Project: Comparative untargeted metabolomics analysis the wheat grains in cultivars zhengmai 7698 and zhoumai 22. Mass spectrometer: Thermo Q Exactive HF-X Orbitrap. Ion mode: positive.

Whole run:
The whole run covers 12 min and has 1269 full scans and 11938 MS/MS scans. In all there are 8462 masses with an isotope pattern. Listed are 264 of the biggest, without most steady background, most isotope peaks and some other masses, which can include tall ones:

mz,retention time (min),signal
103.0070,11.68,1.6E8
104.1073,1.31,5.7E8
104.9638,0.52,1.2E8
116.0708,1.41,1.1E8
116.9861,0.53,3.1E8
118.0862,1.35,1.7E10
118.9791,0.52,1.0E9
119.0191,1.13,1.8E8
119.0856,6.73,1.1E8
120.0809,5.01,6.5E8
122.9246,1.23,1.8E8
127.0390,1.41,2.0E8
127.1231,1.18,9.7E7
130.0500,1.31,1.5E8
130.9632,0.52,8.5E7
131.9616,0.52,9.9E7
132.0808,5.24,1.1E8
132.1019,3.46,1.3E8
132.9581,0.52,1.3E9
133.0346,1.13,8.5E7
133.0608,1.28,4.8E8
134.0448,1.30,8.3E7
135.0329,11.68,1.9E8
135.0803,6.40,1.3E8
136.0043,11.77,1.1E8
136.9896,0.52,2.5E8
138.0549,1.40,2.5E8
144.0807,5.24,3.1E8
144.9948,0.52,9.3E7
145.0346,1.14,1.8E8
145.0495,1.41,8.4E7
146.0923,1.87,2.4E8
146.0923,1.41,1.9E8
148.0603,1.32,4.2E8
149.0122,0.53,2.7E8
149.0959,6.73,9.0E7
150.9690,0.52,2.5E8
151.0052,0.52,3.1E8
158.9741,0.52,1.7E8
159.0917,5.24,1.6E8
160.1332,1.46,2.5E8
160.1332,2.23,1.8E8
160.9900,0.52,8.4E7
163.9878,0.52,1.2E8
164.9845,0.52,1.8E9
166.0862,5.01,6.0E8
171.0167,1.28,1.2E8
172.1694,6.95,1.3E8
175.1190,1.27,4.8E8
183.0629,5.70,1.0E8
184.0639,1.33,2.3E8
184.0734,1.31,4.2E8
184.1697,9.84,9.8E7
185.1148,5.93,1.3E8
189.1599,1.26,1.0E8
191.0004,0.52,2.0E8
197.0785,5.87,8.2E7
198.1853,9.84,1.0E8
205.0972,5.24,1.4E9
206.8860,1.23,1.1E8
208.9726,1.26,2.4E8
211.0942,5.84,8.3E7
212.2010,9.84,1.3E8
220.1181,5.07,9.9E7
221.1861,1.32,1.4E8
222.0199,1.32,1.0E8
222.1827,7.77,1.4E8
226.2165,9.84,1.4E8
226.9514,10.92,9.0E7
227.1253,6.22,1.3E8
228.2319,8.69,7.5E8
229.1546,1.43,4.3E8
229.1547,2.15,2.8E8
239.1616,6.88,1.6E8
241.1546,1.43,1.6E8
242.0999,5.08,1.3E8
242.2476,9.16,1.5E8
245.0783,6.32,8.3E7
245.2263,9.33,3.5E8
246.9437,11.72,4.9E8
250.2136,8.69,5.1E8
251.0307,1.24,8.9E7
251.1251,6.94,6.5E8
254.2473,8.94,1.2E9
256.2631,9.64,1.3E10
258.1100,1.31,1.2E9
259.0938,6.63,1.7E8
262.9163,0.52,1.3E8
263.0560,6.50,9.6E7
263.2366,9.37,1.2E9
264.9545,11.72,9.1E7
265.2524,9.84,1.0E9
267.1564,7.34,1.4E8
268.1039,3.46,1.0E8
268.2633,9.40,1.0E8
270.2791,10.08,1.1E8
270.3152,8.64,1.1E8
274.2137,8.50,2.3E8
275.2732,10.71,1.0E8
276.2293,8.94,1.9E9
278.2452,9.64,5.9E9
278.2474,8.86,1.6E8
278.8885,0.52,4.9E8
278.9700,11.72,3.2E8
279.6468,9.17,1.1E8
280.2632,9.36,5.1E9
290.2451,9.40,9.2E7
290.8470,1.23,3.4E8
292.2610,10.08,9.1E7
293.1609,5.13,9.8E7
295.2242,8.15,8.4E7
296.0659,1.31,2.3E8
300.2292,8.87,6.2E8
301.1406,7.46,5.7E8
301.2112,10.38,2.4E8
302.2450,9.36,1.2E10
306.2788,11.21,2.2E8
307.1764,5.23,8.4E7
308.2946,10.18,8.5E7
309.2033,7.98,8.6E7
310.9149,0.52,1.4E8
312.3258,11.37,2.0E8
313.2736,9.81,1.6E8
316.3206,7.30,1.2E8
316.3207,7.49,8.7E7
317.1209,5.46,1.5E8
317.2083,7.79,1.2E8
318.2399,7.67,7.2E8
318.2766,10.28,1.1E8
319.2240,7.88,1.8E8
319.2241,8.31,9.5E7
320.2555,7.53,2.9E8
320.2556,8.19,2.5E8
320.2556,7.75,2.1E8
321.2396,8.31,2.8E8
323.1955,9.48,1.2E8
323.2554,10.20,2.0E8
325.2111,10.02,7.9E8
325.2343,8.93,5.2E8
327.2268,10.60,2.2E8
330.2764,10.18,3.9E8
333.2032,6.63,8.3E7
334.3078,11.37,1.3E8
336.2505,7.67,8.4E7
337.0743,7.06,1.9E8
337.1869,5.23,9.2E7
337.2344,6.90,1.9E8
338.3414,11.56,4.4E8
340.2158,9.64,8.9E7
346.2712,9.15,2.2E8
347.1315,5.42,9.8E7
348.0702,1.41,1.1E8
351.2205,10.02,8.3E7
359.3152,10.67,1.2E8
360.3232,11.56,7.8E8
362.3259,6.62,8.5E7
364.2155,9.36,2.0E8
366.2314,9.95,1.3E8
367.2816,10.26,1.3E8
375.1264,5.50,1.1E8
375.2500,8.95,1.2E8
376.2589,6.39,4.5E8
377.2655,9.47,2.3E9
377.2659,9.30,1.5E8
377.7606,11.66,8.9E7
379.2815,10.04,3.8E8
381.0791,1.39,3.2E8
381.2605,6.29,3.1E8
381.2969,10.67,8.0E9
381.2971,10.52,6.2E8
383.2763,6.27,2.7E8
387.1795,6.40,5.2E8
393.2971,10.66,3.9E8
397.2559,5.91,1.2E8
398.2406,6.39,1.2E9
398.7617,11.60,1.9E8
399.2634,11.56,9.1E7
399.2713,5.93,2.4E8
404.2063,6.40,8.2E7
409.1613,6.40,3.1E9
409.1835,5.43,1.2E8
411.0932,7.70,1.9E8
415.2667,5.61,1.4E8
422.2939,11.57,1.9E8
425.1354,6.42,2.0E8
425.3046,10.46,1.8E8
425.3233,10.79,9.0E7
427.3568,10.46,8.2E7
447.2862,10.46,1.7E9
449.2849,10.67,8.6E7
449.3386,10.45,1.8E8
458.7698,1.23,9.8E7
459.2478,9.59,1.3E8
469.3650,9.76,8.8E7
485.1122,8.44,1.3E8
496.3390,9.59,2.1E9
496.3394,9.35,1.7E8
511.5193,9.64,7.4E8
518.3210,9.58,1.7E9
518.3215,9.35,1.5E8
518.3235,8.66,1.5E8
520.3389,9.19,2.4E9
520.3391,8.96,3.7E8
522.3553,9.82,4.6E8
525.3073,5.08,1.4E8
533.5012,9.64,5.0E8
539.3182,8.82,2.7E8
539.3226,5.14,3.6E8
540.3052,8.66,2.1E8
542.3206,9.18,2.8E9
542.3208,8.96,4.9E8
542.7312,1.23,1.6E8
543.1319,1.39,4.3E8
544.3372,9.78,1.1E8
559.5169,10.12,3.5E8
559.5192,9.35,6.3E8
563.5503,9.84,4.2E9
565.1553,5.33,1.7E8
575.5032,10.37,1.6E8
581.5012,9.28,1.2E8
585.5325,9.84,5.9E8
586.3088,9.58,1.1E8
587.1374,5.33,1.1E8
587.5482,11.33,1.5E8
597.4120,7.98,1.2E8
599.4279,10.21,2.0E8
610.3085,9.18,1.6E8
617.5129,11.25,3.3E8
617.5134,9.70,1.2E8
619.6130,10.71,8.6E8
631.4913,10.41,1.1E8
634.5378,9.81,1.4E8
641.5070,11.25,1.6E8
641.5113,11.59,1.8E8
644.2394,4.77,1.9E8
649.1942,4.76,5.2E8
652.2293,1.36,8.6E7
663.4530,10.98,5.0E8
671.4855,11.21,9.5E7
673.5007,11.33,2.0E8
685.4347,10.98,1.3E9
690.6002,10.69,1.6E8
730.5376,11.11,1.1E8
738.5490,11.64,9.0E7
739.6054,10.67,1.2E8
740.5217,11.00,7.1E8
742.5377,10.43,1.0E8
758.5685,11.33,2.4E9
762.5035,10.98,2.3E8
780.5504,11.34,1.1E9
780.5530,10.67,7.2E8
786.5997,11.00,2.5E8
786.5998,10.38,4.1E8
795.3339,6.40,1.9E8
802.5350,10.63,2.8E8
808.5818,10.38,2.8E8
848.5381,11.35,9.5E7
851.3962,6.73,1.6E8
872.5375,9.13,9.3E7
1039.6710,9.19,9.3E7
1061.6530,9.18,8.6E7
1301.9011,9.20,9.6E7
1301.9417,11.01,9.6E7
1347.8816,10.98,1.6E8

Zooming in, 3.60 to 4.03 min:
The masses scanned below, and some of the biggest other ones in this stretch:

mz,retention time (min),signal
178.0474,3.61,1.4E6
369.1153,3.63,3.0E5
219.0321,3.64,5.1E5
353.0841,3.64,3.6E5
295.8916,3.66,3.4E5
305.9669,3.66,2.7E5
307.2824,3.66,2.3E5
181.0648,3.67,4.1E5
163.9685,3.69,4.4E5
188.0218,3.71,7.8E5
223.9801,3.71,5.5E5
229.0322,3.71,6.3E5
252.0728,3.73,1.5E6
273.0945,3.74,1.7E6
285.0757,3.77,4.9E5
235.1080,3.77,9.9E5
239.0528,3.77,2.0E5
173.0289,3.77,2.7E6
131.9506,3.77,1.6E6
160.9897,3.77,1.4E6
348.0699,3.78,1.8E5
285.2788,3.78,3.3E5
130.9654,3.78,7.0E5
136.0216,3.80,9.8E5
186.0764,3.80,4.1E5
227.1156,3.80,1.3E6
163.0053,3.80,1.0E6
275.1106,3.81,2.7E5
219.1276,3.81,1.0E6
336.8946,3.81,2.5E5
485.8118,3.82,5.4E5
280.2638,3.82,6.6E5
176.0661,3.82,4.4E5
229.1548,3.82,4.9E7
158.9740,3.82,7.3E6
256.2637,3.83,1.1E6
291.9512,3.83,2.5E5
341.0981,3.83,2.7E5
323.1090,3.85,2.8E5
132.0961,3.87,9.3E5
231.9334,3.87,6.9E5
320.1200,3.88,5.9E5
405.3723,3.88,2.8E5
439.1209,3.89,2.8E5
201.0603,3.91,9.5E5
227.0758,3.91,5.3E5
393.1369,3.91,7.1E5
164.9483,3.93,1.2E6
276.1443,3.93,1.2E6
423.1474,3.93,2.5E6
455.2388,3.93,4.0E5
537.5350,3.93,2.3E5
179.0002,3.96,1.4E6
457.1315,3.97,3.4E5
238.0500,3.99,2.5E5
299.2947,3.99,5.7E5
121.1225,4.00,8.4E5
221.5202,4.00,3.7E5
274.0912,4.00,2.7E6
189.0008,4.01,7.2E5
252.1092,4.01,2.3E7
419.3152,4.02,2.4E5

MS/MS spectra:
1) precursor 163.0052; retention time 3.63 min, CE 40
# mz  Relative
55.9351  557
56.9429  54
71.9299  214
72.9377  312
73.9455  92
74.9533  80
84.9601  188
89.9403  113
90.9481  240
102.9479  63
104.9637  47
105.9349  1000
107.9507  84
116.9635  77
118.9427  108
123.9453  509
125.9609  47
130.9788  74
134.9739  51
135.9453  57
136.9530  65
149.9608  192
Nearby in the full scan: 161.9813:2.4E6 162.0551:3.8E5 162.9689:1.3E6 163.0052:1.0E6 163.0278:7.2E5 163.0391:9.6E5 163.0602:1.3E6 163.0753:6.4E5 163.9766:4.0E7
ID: Reads as inorganic or metal-containing ion. The spectrum may be mixed.

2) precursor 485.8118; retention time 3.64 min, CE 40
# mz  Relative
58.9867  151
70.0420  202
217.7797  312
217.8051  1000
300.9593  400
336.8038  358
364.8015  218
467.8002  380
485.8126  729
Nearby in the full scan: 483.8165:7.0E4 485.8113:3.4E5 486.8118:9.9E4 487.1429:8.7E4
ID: Reads as inorganic or metal-containing ion.

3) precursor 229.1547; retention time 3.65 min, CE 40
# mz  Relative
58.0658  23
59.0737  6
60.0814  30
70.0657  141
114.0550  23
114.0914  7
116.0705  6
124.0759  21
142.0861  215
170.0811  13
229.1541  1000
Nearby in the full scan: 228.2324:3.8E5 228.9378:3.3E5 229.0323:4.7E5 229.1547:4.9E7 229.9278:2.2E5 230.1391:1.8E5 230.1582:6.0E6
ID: Likely Tmap, CC(C(=O)N1CCCC1C(=O)[O-])[N+](C)(C)C (C11H21N2O3, [M]+). Class: Carboxylic acids and derivatives.
Ranked candidates for C11H20N2O3 [M]+: Tmap, CC(C(=O)N1CCCC1C(=O)[O-])[N+](C)(C)C (0.71) | something else (0.29)
Peaks: 229.1541 precursor | 170.0811 C8H12NO3+ (C3H9N lost) | 142.0861 C7H12NO2+ (C4H9NO lost) | 124.0759 C7H10NO+ (C4H11NO2 lost) | 114.0550 C5H8NO2+ (C6H13NO lost) | 70.0657 C4H8N+ pyrrolinium (proline/pyrrolidine immonium) | 60.0814 C3H10N+ protonated trimethylamine | 58.0658 C3H8N+ (C8H13NO3 lost)

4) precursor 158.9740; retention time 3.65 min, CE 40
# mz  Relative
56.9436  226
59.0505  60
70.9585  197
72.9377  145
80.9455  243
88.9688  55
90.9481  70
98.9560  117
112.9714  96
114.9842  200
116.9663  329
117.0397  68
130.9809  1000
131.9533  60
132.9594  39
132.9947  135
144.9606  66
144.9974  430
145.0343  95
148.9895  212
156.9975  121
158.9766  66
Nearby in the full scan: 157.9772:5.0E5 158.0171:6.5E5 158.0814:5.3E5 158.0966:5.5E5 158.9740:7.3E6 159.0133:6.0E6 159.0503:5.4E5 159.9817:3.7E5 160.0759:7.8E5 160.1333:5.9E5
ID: Reads as inorganic or metal-containing ion. The spectrum may be mixed.

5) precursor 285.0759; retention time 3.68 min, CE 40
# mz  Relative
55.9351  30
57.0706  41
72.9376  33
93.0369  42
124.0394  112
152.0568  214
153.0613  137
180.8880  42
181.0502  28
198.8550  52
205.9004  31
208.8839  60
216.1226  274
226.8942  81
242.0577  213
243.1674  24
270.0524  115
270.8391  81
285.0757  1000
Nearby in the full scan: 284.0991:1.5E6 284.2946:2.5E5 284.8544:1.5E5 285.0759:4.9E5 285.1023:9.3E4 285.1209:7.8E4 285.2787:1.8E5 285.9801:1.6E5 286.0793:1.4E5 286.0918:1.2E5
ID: Ion formula C16H13O5+; adduct and structure open. This scan alone may not settle the call. The spectrum may be mixed.

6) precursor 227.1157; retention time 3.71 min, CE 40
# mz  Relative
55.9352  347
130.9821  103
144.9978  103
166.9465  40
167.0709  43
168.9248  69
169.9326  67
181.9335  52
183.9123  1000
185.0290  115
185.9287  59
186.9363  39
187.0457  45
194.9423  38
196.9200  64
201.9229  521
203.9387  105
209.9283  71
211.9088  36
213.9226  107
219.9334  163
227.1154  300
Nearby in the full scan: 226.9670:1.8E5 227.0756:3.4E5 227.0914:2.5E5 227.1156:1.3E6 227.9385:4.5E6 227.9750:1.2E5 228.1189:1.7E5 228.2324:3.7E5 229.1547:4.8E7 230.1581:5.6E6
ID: Ion formula C12H16N2NaO+; adduct and structure open. Another ion of the same compound would help confirm this. Much of the strong signal is not assigned to this ion. The spectrum may be mixed.

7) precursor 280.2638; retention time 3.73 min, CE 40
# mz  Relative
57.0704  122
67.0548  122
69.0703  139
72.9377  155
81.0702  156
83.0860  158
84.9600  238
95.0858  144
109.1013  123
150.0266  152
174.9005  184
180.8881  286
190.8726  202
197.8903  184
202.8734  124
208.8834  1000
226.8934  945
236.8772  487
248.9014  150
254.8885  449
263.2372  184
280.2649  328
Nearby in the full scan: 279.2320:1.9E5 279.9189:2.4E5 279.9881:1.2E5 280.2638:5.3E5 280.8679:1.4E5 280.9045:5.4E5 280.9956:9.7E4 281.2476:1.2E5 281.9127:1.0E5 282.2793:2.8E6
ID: Low-mass fragments fit 109.1013 C8H13+, 95.0858 C7H11+, 83.0860 C6H11+, 81.0702 C6H9+, 69.0703 C5H9+, 67.0548 C5H7+, 57.0704 C4H9+. The spectrum may be mixed.

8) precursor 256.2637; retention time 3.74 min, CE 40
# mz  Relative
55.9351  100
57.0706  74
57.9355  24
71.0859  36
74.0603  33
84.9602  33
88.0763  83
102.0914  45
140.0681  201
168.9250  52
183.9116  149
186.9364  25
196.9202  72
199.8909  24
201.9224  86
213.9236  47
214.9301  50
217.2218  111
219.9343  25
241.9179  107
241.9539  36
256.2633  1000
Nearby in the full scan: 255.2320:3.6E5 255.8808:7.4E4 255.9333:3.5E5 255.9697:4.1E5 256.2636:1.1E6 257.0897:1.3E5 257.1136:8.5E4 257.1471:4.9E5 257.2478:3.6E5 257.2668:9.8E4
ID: Likely formula C16H33NO ([M+H]+, ion C16H34NO+).

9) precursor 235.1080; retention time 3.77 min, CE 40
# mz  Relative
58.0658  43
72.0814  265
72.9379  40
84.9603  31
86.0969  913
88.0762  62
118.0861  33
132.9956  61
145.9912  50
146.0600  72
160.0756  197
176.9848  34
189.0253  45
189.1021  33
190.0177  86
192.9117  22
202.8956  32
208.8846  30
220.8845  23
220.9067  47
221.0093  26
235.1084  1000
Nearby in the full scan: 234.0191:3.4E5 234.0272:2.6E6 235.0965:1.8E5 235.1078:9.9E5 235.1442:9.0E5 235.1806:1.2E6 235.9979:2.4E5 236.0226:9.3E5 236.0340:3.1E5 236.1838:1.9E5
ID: Likely formula C12H14N2O3 ([M+H]+, ion C12H15N2O3+). The spectrum may be mixed.

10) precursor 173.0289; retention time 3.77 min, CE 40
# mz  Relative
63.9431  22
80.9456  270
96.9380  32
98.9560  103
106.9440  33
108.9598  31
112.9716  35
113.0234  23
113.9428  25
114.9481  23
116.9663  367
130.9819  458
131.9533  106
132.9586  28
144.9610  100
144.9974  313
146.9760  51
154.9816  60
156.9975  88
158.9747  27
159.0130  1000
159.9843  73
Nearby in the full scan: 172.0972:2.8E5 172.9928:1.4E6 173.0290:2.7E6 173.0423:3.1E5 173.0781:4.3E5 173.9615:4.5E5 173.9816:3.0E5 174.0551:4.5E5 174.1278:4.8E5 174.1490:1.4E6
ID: Likely magnesium adduct ion: MgC4H6N4ONa+. The spectrum may be mixed.

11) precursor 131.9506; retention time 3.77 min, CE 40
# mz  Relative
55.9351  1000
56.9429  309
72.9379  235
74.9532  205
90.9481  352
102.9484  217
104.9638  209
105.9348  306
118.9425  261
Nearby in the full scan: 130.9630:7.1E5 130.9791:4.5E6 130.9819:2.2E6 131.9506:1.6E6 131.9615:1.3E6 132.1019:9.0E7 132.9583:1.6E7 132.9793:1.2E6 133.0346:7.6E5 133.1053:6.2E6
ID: Reads as inorganic or metal-containing ion. The spectrum may be mixed.

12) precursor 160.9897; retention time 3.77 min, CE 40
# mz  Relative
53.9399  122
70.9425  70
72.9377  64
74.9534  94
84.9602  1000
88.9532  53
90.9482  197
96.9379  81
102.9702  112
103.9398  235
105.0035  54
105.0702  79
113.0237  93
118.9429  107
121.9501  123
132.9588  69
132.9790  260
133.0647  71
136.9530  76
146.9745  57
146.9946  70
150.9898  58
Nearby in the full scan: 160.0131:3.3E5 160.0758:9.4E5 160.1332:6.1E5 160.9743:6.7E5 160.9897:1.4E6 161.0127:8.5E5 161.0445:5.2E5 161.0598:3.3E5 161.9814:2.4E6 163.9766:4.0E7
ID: Reads as inorganic or metal-containing ion. The spectrum may be mixed.

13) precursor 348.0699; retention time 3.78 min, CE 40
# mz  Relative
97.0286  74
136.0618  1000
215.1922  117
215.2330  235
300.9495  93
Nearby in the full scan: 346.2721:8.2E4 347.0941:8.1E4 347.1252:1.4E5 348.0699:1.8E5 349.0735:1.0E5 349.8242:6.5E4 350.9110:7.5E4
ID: Unknown.

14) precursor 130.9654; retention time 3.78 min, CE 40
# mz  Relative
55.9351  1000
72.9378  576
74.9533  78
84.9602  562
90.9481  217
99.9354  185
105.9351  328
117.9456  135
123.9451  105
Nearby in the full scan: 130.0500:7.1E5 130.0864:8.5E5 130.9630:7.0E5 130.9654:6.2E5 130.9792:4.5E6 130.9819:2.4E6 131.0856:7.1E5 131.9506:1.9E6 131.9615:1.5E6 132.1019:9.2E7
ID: Reads as inorganic or metal-containing ion. The spectrum may be mixed.

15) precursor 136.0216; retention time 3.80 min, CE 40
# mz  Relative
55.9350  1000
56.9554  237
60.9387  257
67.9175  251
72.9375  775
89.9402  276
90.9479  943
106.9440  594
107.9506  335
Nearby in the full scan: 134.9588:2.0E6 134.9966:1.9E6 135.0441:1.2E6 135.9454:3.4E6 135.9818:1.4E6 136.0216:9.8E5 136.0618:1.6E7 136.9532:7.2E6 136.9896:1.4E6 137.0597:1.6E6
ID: Reads as inorganic or metal-containing ion. The spectrum may be mixed.

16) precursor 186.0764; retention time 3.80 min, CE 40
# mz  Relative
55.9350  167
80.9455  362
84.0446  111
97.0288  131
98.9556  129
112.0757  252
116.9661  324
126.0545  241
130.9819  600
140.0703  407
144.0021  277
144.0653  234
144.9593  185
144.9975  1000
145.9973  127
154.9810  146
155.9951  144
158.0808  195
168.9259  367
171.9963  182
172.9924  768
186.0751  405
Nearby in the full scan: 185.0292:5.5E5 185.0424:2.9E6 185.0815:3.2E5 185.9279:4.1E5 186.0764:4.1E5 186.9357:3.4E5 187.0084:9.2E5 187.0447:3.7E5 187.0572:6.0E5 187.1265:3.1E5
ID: Best ion formula, uncertain: C8H12NO4+. Another ion of the same compound would help confirm this. Much of the strong signal is not assigned to this ion. The spectrum may be mixed.

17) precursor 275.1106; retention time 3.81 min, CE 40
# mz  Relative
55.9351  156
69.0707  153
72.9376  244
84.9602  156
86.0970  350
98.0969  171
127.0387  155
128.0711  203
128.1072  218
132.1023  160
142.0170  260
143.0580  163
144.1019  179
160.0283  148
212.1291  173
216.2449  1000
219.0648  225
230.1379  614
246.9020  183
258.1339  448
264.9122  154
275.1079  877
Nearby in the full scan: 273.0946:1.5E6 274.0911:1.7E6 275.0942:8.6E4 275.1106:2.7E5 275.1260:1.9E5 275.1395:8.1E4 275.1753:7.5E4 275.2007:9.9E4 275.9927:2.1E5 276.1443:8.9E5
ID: Low-mass fragments fit 132.1023 C6H14NO2+, 128.0711 C6H10NO2+, 98.0969 C6H12N+, 86.0970 C5H12N+, 69.0707 C5H9+. Commonly read as 86.0970 (leucine or isoleucine immonium), though other structures fit. The spectrum may be mixed.

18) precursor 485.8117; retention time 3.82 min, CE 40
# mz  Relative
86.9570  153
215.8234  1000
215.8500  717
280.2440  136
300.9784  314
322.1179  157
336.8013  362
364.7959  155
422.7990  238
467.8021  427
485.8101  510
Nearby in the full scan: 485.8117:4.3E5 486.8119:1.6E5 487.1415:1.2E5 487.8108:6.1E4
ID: Reads as inorganic or metal-containing ion.

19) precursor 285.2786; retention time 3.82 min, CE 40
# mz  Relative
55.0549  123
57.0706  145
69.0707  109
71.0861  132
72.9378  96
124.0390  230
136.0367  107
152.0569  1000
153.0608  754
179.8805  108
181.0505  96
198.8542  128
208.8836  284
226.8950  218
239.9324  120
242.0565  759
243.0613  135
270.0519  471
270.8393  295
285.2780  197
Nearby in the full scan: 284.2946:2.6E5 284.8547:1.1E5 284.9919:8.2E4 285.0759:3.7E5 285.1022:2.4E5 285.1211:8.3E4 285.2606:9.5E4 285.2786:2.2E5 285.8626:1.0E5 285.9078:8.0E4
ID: Best ion formula, uncertain: C18H37O2+. The call may need more than this one scan. The spectrum may be mixed.

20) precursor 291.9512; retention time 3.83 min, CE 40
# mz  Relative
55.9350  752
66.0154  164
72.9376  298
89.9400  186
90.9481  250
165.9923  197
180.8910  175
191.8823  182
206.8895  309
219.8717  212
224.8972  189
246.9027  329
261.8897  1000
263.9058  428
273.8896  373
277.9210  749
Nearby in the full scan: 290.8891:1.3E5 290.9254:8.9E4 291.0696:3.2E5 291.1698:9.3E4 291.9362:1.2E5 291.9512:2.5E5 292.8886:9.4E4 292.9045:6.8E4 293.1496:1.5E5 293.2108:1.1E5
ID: Reads as inorganic or metal-containing ion. The spectrum may be mixed.

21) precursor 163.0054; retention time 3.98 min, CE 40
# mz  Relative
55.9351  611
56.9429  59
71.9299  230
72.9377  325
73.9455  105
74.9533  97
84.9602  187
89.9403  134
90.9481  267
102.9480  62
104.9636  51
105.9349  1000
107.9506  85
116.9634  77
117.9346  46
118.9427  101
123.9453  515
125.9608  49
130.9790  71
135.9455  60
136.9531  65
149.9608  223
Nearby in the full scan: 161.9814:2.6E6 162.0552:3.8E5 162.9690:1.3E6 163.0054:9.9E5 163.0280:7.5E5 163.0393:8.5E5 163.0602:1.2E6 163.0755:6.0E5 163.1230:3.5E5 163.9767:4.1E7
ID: Reads as inorganic or metal-containing ion. The spectrum may be mixed.

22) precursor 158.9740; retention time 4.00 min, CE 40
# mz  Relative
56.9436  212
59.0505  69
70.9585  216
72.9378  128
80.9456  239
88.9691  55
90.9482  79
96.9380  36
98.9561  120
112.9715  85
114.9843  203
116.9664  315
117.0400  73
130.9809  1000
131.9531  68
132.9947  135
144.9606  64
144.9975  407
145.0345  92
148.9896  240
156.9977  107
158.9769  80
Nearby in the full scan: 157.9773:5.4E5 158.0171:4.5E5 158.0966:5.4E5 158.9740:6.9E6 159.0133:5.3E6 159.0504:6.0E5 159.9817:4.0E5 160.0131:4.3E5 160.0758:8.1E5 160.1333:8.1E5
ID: Reads as inorganic or metal-containing ion. The spectrum may be mixed.

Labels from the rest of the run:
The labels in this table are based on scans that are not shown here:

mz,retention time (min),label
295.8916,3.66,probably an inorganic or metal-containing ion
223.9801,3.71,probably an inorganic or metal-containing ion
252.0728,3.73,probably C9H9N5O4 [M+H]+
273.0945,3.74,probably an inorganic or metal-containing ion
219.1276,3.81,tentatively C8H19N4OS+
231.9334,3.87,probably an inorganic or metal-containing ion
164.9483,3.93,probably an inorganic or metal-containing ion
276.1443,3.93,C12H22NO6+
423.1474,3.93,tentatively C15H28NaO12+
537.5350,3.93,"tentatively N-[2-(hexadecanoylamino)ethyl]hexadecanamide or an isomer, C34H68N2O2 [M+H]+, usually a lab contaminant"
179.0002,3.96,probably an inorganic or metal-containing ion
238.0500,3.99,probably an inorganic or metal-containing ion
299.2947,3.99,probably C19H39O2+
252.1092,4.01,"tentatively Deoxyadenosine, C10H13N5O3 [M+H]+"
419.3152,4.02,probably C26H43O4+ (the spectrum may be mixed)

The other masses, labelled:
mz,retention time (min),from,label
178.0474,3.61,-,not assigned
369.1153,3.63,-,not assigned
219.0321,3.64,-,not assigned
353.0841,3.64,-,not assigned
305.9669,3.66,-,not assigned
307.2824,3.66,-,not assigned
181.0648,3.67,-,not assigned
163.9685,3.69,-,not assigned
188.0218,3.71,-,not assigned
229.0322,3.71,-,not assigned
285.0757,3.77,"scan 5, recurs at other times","probably C16H13O5+ (the spectrum may be mixed) (perhaps background, or a peak's tail)"
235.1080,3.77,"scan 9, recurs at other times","probably C12H14N2O3 [M+H]+ (the spectrum may be mixed) (perhaps background, or a peak's tail)"
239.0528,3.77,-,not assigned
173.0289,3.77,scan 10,probably a magnesium adduct ion
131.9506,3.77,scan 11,probably an inorganic or metal-containing ion
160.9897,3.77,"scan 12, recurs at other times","probably an inorganic or metal-containing ion (perhaps background, or a peak's tail)"
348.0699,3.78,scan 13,not assigned
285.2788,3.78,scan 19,tentatively C18H37O2+ (the spectrum may be mixed)
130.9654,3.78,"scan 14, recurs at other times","probably an inorganic or metal-containing ion (perhaps background, or a peak's tail)"
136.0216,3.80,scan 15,probably an inorganic or metal-containing ion
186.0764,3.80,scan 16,tentatively C8H12NO4+ (the spectrum may be mixed)
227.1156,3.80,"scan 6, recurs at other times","probably C12H16N2NaO+ (the spectrum may be mixed) (perhaps background, or a peak's tail)"
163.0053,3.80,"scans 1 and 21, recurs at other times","probably an inorganic or metal-containing ion (perhaps background, or a peak's tail)"
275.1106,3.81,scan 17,not assigned
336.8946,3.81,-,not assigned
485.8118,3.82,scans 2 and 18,probably an inorganic or metal-containing ion
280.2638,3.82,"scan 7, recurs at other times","not assigned (perhaps background, or a peak's tail)"
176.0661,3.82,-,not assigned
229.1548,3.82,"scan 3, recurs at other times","likely Tmap, C11H21N2O3 [M]+ (perhaps background, or a peak's tail)"
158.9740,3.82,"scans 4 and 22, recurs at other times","probably an inorganic or metal-containing ion (perhaps background, or a peak's tail)"
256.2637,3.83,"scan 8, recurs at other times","probably C16H33NO [M+H]+ (perhaps background, or a peak's tail)"
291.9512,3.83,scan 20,probably an inorganic or metal-containing ion
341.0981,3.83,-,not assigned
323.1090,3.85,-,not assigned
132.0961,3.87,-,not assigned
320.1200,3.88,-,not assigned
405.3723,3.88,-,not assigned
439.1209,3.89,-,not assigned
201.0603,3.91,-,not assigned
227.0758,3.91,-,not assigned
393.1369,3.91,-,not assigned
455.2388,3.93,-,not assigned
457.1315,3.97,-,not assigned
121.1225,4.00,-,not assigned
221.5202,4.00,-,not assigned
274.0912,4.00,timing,probably [M+Na]+ of the molecule that gives 252.1092 (tentatively Deoxyadenosine)
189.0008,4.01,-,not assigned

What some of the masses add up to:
- At 4.01 min, 2 masses probably come from one molecule, tentatively Deoxyadenosine (C10H13N5O3): 252.1092 [M+H]+ and 274.0912 [M+Na]+.